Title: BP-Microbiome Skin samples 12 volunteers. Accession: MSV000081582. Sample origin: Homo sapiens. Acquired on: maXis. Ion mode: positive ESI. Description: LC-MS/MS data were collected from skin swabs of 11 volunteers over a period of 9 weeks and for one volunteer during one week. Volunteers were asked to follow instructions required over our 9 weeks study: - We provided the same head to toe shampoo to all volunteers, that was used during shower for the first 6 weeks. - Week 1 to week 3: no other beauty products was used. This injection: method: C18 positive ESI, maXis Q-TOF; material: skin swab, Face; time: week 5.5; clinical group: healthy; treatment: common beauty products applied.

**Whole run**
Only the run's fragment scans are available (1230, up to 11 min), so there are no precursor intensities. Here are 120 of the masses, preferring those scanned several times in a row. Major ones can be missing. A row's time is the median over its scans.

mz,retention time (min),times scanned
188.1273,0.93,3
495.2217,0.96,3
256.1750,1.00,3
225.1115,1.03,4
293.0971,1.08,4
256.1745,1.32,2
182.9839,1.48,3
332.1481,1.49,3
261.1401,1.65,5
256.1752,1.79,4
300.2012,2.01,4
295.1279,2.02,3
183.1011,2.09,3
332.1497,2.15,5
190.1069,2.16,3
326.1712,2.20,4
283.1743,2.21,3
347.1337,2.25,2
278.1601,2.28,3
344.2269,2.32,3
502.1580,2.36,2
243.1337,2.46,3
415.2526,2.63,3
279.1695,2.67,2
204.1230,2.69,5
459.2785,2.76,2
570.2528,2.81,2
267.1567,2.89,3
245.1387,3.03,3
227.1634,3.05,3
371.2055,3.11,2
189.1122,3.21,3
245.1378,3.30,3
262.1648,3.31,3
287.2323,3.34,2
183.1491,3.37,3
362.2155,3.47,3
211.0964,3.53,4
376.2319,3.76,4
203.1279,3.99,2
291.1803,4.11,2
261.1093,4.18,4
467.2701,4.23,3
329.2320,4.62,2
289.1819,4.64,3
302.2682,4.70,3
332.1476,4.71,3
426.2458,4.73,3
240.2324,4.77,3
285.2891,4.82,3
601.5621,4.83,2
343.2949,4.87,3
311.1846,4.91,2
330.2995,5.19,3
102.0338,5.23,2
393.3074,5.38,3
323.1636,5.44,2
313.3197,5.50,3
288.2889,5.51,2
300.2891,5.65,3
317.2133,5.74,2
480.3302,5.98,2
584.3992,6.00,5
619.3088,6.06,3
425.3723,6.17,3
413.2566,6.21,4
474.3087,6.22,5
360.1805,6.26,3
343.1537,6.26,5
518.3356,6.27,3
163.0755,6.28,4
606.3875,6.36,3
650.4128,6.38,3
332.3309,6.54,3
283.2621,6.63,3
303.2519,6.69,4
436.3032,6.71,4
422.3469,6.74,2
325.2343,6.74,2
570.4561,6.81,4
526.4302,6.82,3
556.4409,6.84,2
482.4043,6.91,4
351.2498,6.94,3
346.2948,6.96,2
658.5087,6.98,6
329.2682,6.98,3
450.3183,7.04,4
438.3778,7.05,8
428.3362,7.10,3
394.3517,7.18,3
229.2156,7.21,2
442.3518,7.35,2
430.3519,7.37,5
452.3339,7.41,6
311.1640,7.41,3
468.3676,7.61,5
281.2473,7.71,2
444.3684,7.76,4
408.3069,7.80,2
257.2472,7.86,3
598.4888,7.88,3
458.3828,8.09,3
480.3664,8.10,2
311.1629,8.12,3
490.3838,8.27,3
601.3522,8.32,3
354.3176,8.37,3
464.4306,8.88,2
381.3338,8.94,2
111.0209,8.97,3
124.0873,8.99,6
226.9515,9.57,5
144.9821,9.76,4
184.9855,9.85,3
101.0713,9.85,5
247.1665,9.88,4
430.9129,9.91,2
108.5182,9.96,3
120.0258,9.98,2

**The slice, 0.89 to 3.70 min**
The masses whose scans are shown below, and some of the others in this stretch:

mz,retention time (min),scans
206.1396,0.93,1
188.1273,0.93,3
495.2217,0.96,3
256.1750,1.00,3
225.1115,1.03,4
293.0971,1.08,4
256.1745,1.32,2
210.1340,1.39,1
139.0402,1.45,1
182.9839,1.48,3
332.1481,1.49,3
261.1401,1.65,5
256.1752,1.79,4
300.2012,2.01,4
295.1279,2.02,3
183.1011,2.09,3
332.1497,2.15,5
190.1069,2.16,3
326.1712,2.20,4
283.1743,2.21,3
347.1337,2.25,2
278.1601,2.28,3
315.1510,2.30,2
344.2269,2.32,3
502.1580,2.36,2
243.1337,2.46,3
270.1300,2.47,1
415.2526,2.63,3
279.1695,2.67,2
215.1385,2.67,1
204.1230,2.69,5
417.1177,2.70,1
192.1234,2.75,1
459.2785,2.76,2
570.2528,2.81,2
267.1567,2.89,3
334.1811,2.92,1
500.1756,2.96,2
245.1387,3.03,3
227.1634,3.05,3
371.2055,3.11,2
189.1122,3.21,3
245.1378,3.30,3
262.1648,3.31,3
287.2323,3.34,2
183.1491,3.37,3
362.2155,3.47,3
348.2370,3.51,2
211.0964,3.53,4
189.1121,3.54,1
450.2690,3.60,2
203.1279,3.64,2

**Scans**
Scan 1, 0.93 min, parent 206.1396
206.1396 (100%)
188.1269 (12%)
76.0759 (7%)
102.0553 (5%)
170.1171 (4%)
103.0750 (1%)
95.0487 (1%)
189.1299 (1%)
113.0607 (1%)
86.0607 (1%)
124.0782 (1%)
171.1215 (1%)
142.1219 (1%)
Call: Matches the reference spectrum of Dexpanthenol. Formula C9H19NO4, ion [M+H]+, structure CC(C)(CO)C(O)C(=O)NCCCO. Class: Lipids and lipid-like molecules / Fatty Acyls.
Annotated peaks:
206.1396 C9H20NO4+ precursor
188.1269 C9H18NO3+ loss of H2O
170.1171 C9H16NO2+ loss of 2 H2O
142.1219 C8H16NO+ loss of CH2O2 + H2O
113.0607 C6H9O2+
103.0750 C5H11O2+ (*C(O)C(C)(C)CO)
102.0553 C4H8NO2+ (*C(=O)NCCCO)
95.0487 C6H7O+
86.0607 C4H8NO+
76.0759 C3H10NO+

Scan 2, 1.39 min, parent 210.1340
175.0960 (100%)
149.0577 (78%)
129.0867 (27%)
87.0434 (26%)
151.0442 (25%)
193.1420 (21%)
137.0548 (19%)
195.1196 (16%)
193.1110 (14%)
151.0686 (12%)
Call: Tentative composition C8H20NO5+. Some main peaks are unassigned, so the spectrum may be mixed.

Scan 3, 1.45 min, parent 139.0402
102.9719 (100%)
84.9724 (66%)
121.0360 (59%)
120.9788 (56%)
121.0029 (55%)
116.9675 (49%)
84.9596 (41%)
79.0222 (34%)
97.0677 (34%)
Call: Tentative composition C7H7O3+. A better scan would help confirm this. Some main peaks are unassigned, so the spectrum may be mixed.

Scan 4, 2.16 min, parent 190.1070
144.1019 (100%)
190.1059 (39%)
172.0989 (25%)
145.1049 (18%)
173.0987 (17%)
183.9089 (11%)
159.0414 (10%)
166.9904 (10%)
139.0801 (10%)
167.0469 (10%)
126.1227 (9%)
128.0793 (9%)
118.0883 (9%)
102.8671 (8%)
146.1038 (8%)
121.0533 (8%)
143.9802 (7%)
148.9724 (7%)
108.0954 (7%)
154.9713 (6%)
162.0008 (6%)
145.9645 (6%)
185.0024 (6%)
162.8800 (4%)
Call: Ion formula C8H16NO4+; adduct and structure open. Confidence 0.93. Likely class: Carboxylic acids and derivatives.
Annotated peaks:
190.1059 C8H16NO4+ precursor
144.1019 C7H14NO2+ loss of CH2O2

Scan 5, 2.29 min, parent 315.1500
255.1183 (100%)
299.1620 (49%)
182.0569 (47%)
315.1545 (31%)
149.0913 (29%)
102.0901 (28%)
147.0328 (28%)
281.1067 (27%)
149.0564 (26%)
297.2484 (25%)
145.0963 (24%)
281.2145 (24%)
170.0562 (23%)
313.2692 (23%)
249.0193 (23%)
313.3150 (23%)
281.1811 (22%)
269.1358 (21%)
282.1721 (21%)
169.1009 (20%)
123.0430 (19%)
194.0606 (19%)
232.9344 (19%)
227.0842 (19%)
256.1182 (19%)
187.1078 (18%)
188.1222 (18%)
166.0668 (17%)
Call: Fragments with one fitting formula: 149.0913 C5H13N2O3+, 145.0963 C6H13N2O2+.

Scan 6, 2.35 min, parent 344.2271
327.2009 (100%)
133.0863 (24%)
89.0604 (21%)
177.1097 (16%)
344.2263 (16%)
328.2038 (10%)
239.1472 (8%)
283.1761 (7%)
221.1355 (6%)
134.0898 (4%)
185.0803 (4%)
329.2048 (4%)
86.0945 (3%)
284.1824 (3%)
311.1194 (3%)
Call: heptaethylene glycol, OCCOCCOCCOCCOCCOCCOCCO; C14H30O8, [M+NH4]+. No standard was run. Confidence 0.94. Likely class: Organooxygen compounds.
Ranked candidates for C14H30O8 [M+NH4]+:
94% heptaethylene glycol, OCCOCCOCCOCCOCCOCCOCCO
6% not listed
Annotated peaks:
344.2263 C14H34NO8+ precursor
327.2009 C14H31O8+ loss of NH3
283.1761 C12H27O7+ (*OCCOCCOCCOCCOCCOCCO)
239.1472 C10H23O6+ (*OCCOCCOCCOCCOCCO)
185.0803 C9H13O4+
133.0863 C6H13O3+ (*CCOCCOCCO)
89.0604 C4H9O2+ (*CCOCCO)

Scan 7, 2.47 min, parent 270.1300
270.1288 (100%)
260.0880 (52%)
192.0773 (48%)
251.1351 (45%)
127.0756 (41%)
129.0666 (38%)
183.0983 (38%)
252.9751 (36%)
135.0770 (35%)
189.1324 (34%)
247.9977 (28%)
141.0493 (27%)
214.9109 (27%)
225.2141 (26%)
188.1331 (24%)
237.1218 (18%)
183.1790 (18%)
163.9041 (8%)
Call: Tentative composition C11H21NNaO5+. Another ion of the same compound would help confirm this.

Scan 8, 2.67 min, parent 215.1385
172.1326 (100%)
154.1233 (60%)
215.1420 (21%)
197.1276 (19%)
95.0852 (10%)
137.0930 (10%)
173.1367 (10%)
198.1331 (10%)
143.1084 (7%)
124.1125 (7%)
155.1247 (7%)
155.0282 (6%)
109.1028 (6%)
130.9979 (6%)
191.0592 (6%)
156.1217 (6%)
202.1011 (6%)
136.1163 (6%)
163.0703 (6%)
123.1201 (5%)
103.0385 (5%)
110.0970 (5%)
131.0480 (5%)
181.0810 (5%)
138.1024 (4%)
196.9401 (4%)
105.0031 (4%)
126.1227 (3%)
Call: Ion C10H19N2O3+, likely [M+H]+ of C10H18N2O3; structure open. Confidence 0.95.
Ranked candidates for C10H18N2O3 [M+H]+:
37% Dethiobiotin, CC1NC(=O)NC1CCCCCC(=O)O
16% 2-[1-[(carbamoylamino)methyl]cyclohexyl]acetic acid, NC(=O)NCC1(CC(=O)O)CCCCC1
47% not listed
Annotated peaks:
197.1276 C10H17N2O2+ loss of H2O
172.1326 C9H18NO2+ loss of HNCO
154.1233 C9H16NO+ loss of CH3NO2
137.0930 C4H13N2O3+ loss of C6H6
124.1125 C8H14N+ loss of C2H5NO3
110.0970 C7H12N+
103.0385 C4H7O3+
95.0852 C7H11+

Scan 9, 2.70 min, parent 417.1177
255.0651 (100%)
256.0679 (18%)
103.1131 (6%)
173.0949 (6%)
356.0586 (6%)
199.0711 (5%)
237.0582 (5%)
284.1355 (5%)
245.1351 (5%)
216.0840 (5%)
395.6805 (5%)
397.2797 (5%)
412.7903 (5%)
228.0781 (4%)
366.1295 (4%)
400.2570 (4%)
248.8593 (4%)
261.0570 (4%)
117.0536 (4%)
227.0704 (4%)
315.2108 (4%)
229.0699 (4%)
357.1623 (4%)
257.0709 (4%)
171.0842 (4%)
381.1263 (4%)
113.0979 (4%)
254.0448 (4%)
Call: Ion C21H21O9+, likely [M+H]+ of C21H20O9; structure open. Confidence 0.95. Likely class: Flavonoids.
Ranked candidates for C21H20O9 [M+H]+:
25% Daidzin, O=c1c(-c2ccc(O)cc2)coc2cc(OC3OC(CO)C(O)C(O)C3O)ccc12
75% not listed
Annotated peaks:
255.0651 C15H11O4+
237.0582 C8H13O8+
229.0699 C10H13O6+
227.0704 C14H11O3+
173.0949 C12H13O+
117.0536 C5H9O3+

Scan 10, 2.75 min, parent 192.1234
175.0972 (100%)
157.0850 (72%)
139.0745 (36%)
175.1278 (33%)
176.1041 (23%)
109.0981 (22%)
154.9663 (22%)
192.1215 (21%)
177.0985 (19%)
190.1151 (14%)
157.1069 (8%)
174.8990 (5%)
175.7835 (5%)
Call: Ion formula C8H18NO4+; adduct and structure open. Confidence 0.98.
Annotated peaks:
175.0972 C8H15O4+ loss of NH3
157.0850 C8H13O3+ loss of H2O + NH3
139.0745 C8H11O2+ loss of 2 H2O + NH3

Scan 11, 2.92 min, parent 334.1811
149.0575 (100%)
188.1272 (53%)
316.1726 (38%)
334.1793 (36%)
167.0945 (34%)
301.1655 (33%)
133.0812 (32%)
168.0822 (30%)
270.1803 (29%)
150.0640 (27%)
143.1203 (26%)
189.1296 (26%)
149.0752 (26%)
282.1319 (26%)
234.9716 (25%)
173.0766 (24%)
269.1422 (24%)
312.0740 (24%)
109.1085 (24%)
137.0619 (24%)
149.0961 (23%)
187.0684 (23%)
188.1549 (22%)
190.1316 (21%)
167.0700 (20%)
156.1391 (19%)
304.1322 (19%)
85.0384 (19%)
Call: Tentative composition C14H28N3O4S+. The call may need more than this one scan. Confidence 0.66.
Annotated peaks:
334.1793 C14H28N3O4S+ precursor
304.1322 C12H22N3O4S+ loss of C2H6
270.1803 C13H24N3O3+ loss of CH4OS
188.1272 C9H18NO3+
167.0700 C9H11O3+
156.1391 C9H18NO+
149.0961 C10H13O+
149.0752 C5H13N2OS+
137.0619 C5H13O2S+
85.0384 C3H5N2O+

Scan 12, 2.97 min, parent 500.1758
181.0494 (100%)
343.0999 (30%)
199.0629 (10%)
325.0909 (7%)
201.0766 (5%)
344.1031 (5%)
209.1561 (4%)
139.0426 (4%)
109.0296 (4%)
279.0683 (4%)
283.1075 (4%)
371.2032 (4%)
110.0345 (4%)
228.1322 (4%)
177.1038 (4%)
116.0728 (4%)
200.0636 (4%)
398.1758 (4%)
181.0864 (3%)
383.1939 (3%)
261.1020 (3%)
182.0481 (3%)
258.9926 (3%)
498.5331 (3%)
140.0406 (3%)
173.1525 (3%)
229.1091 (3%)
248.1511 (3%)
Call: Ion C22H30NO12+, likely [M+NH4]+ of C22H26O12; structure open. Confidence 0.92. Likely class: Tannins.
Ranked candidates for C22H26O12 [M+NH4]+:
23% 4-Hydroxy-2-methoxyphenol 1-O-(6-O-syringoyl)glucoside, COc1cc(O)ccc1OC1OC(COC(=O)c2cc(OC)c(O)c(OC)c2)C(O)C(O)C1O
12% COc1cc(OC2OC(COC(=O)c3cc(OC)c(O)c(OC)c3)C(O)C(O)C2O)ccc1O
65% not listed
Annotated peaks:
343.0999 C15H19O9+
325.0909 C15H17O8+
201.0766 C9H13O5+
181.0494 C9H9O4+
109.0296 C6H5O2+

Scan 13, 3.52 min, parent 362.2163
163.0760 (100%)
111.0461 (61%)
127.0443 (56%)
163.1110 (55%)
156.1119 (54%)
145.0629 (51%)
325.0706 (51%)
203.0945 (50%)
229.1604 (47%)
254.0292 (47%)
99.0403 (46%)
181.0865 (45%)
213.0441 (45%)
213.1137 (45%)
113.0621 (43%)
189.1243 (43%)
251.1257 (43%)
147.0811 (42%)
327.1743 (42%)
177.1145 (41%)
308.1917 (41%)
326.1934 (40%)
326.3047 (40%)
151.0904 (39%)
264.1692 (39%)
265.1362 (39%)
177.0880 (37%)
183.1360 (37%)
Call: Precursor loses 2 H2O to 326.1934.

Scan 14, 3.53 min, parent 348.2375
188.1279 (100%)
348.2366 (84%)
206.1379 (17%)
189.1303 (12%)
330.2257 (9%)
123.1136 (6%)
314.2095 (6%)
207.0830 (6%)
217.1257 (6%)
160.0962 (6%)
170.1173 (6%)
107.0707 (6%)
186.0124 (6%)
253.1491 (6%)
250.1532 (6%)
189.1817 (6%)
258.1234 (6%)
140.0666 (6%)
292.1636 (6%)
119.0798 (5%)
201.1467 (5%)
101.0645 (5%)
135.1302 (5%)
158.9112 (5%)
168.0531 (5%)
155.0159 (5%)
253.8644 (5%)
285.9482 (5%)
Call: Tentative composition C17H34NO6+. Another ion of the same compound would help confirm this. Confidence 0.58.
Annotated peaks:
348.2366 C17H34NO6+ precursor
330.2257 C17H32NO5+ loss of H2O
206.1379 C9H20NO4+
201.1467 C11H21O3+
188.1279 C9H18NO3+
170.1173 C9H16NO2+
160.0962 C7H14NO3+
107.0707 C4H11O3+

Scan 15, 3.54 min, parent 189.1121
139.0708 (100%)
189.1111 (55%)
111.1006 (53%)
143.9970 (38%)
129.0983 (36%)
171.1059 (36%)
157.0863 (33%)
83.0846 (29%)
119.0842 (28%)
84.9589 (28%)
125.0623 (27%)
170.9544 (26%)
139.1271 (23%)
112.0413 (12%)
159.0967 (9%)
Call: Tentative composition C9H17O4+. The call may need more than this one scan. Some main peaks are unassigned, so the spectrum may be mixed.

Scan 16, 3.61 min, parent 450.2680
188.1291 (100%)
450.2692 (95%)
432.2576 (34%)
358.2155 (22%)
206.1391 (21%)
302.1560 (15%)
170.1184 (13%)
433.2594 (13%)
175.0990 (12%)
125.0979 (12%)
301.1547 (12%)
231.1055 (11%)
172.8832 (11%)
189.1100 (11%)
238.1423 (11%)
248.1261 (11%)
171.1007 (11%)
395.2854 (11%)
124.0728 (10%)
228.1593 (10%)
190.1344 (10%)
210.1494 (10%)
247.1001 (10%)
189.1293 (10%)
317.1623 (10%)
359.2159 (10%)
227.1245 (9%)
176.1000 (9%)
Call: Precursor loses H2O to 432.2576. Fragments with one fitting formula: 170.1184 C9H16NO2+.

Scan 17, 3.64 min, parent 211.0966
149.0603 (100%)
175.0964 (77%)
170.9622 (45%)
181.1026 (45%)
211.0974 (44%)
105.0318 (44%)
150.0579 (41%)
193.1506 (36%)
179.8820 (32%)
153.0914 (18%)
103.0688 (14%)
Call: Tentative composition C11H15O4+.

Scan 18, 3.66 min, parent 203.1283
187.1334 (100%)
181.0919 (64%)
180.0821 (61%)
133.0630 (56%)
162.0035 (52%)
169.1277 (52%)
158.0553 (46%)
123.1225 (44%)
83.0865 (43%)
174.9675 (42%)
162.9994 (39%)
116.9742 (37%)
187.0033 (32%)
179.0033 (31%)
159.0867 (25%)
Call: Tentative composition C10H19O4+. A better scan would help confirm this. Some main peaks are unassigned, so the spectrum may be mixed.

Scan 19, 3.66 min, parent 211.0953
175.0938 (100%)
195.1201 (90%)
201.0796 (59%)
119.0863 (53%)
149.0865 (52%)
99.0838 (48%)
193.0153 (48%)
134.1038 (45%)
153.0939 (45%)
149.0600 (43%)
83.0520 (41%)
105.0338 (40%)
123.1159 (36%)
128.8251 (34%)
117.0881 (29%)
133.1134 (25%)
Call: Tentative composition C11H15O4+. A better scan would help confirm this. Some main peaks are unassigned, so the spectrum may be mixed.

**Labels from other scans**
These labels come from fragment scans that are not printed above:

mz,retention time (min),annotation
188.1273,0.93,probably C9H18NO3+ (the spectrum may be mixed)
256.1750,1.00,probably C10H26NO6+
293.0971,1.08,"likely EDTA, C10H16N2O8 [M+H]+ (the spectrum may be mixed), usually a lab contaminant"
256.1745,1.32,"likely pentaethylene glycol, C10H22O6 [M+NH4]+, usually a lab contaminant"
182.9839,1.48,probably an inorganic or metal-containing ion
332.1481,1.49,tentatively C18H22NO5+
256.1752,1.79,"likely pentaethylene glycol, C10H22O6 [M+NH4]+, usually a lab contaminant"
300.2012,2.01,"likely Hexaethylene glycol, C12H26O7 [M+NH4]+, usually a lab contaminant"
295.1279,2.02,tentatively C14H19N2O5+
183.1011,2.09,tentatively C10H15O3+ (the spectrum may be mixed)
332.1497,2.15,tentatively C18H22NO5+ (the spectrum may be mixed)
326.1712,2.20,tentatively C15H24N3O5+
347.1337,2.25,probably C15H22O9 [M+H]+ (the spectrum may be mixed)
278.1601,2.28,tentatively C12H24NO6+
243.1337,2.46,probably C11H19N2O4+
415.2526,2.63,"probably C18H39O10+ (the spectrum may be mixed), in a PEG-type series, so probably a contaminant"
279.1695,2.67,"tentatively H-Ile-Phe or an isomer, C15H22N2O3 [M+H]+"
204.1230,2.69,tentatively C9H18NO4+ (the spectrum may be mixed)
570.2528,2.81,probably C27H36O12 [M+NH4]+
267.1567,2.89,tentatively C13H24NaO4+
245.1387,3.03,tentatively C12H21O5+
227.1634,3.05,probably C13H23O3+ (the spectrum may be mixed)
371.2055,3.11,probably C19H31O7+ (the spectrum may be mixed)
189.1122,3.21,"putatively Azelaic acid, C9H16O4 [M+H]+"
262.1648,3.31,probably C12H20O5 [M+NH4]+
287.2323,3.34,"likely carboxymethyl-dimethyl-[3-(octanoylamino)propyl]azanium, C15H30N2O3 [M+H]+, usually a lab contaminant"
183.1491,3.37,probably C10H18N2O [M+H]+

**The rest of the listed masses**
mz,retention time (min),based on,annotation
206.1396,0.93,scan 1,"putatively Dexpanthenol, C9H19NO4 [M+H]+"
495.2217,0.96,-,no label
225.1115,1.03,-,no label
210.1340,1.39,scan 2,tentatively C8H20NO5+ (the spectrum may be mixed)
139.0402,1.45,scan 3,tentatively C7H7O3+ (the spectrum may be mixed)
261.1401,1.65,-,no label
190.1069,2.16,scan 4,C8H16NO4+
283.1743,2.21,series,"probably an ethoxylated polymer, in a series 44.026 Da apart in neutral mass"
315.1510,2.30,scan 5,no label
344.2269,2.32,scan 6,"heptaethylene glycol, C14H30O8 [M+NH4]+, usually a lab contaminant"
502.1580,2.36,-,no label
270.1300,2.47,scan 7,tentatively C11H21NNaO5+
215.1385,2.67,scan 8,probably C10H18N2O3 [M+H]+
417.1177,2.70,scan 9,probably C21H20O9 [M+H]+
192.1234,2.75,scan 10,C8H18NO4+
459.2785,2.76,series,"probably an ethoxylated polymer, in a series 44.026 Da apart in neutral mass"
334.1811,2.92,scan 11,tentatively C14H28N3O4S+
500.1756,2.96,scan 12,probably C22H26O12 [M+NH4]+
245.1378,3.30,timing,probably [M+H]+ of the molecule that gives 262.1648 (C12H20O5)
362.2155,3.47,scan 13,no label
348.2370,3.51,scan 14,tentatively C17H34NO6+
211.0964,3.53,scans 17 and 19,tentatively C11H15O4+
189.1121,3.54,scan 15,tentatively C9H17O4+ (the spectrum may be mixed)
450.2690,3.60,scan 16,no label
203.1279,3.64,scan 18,tentatively C10H19O4+ (the spectrum may be mixed)

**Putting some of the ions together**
- At 3.31 min, 2 masses probably come from one molecule, C12H20O5: 262.1648 [M+NH4]+ and 245.1378 [M+H]+.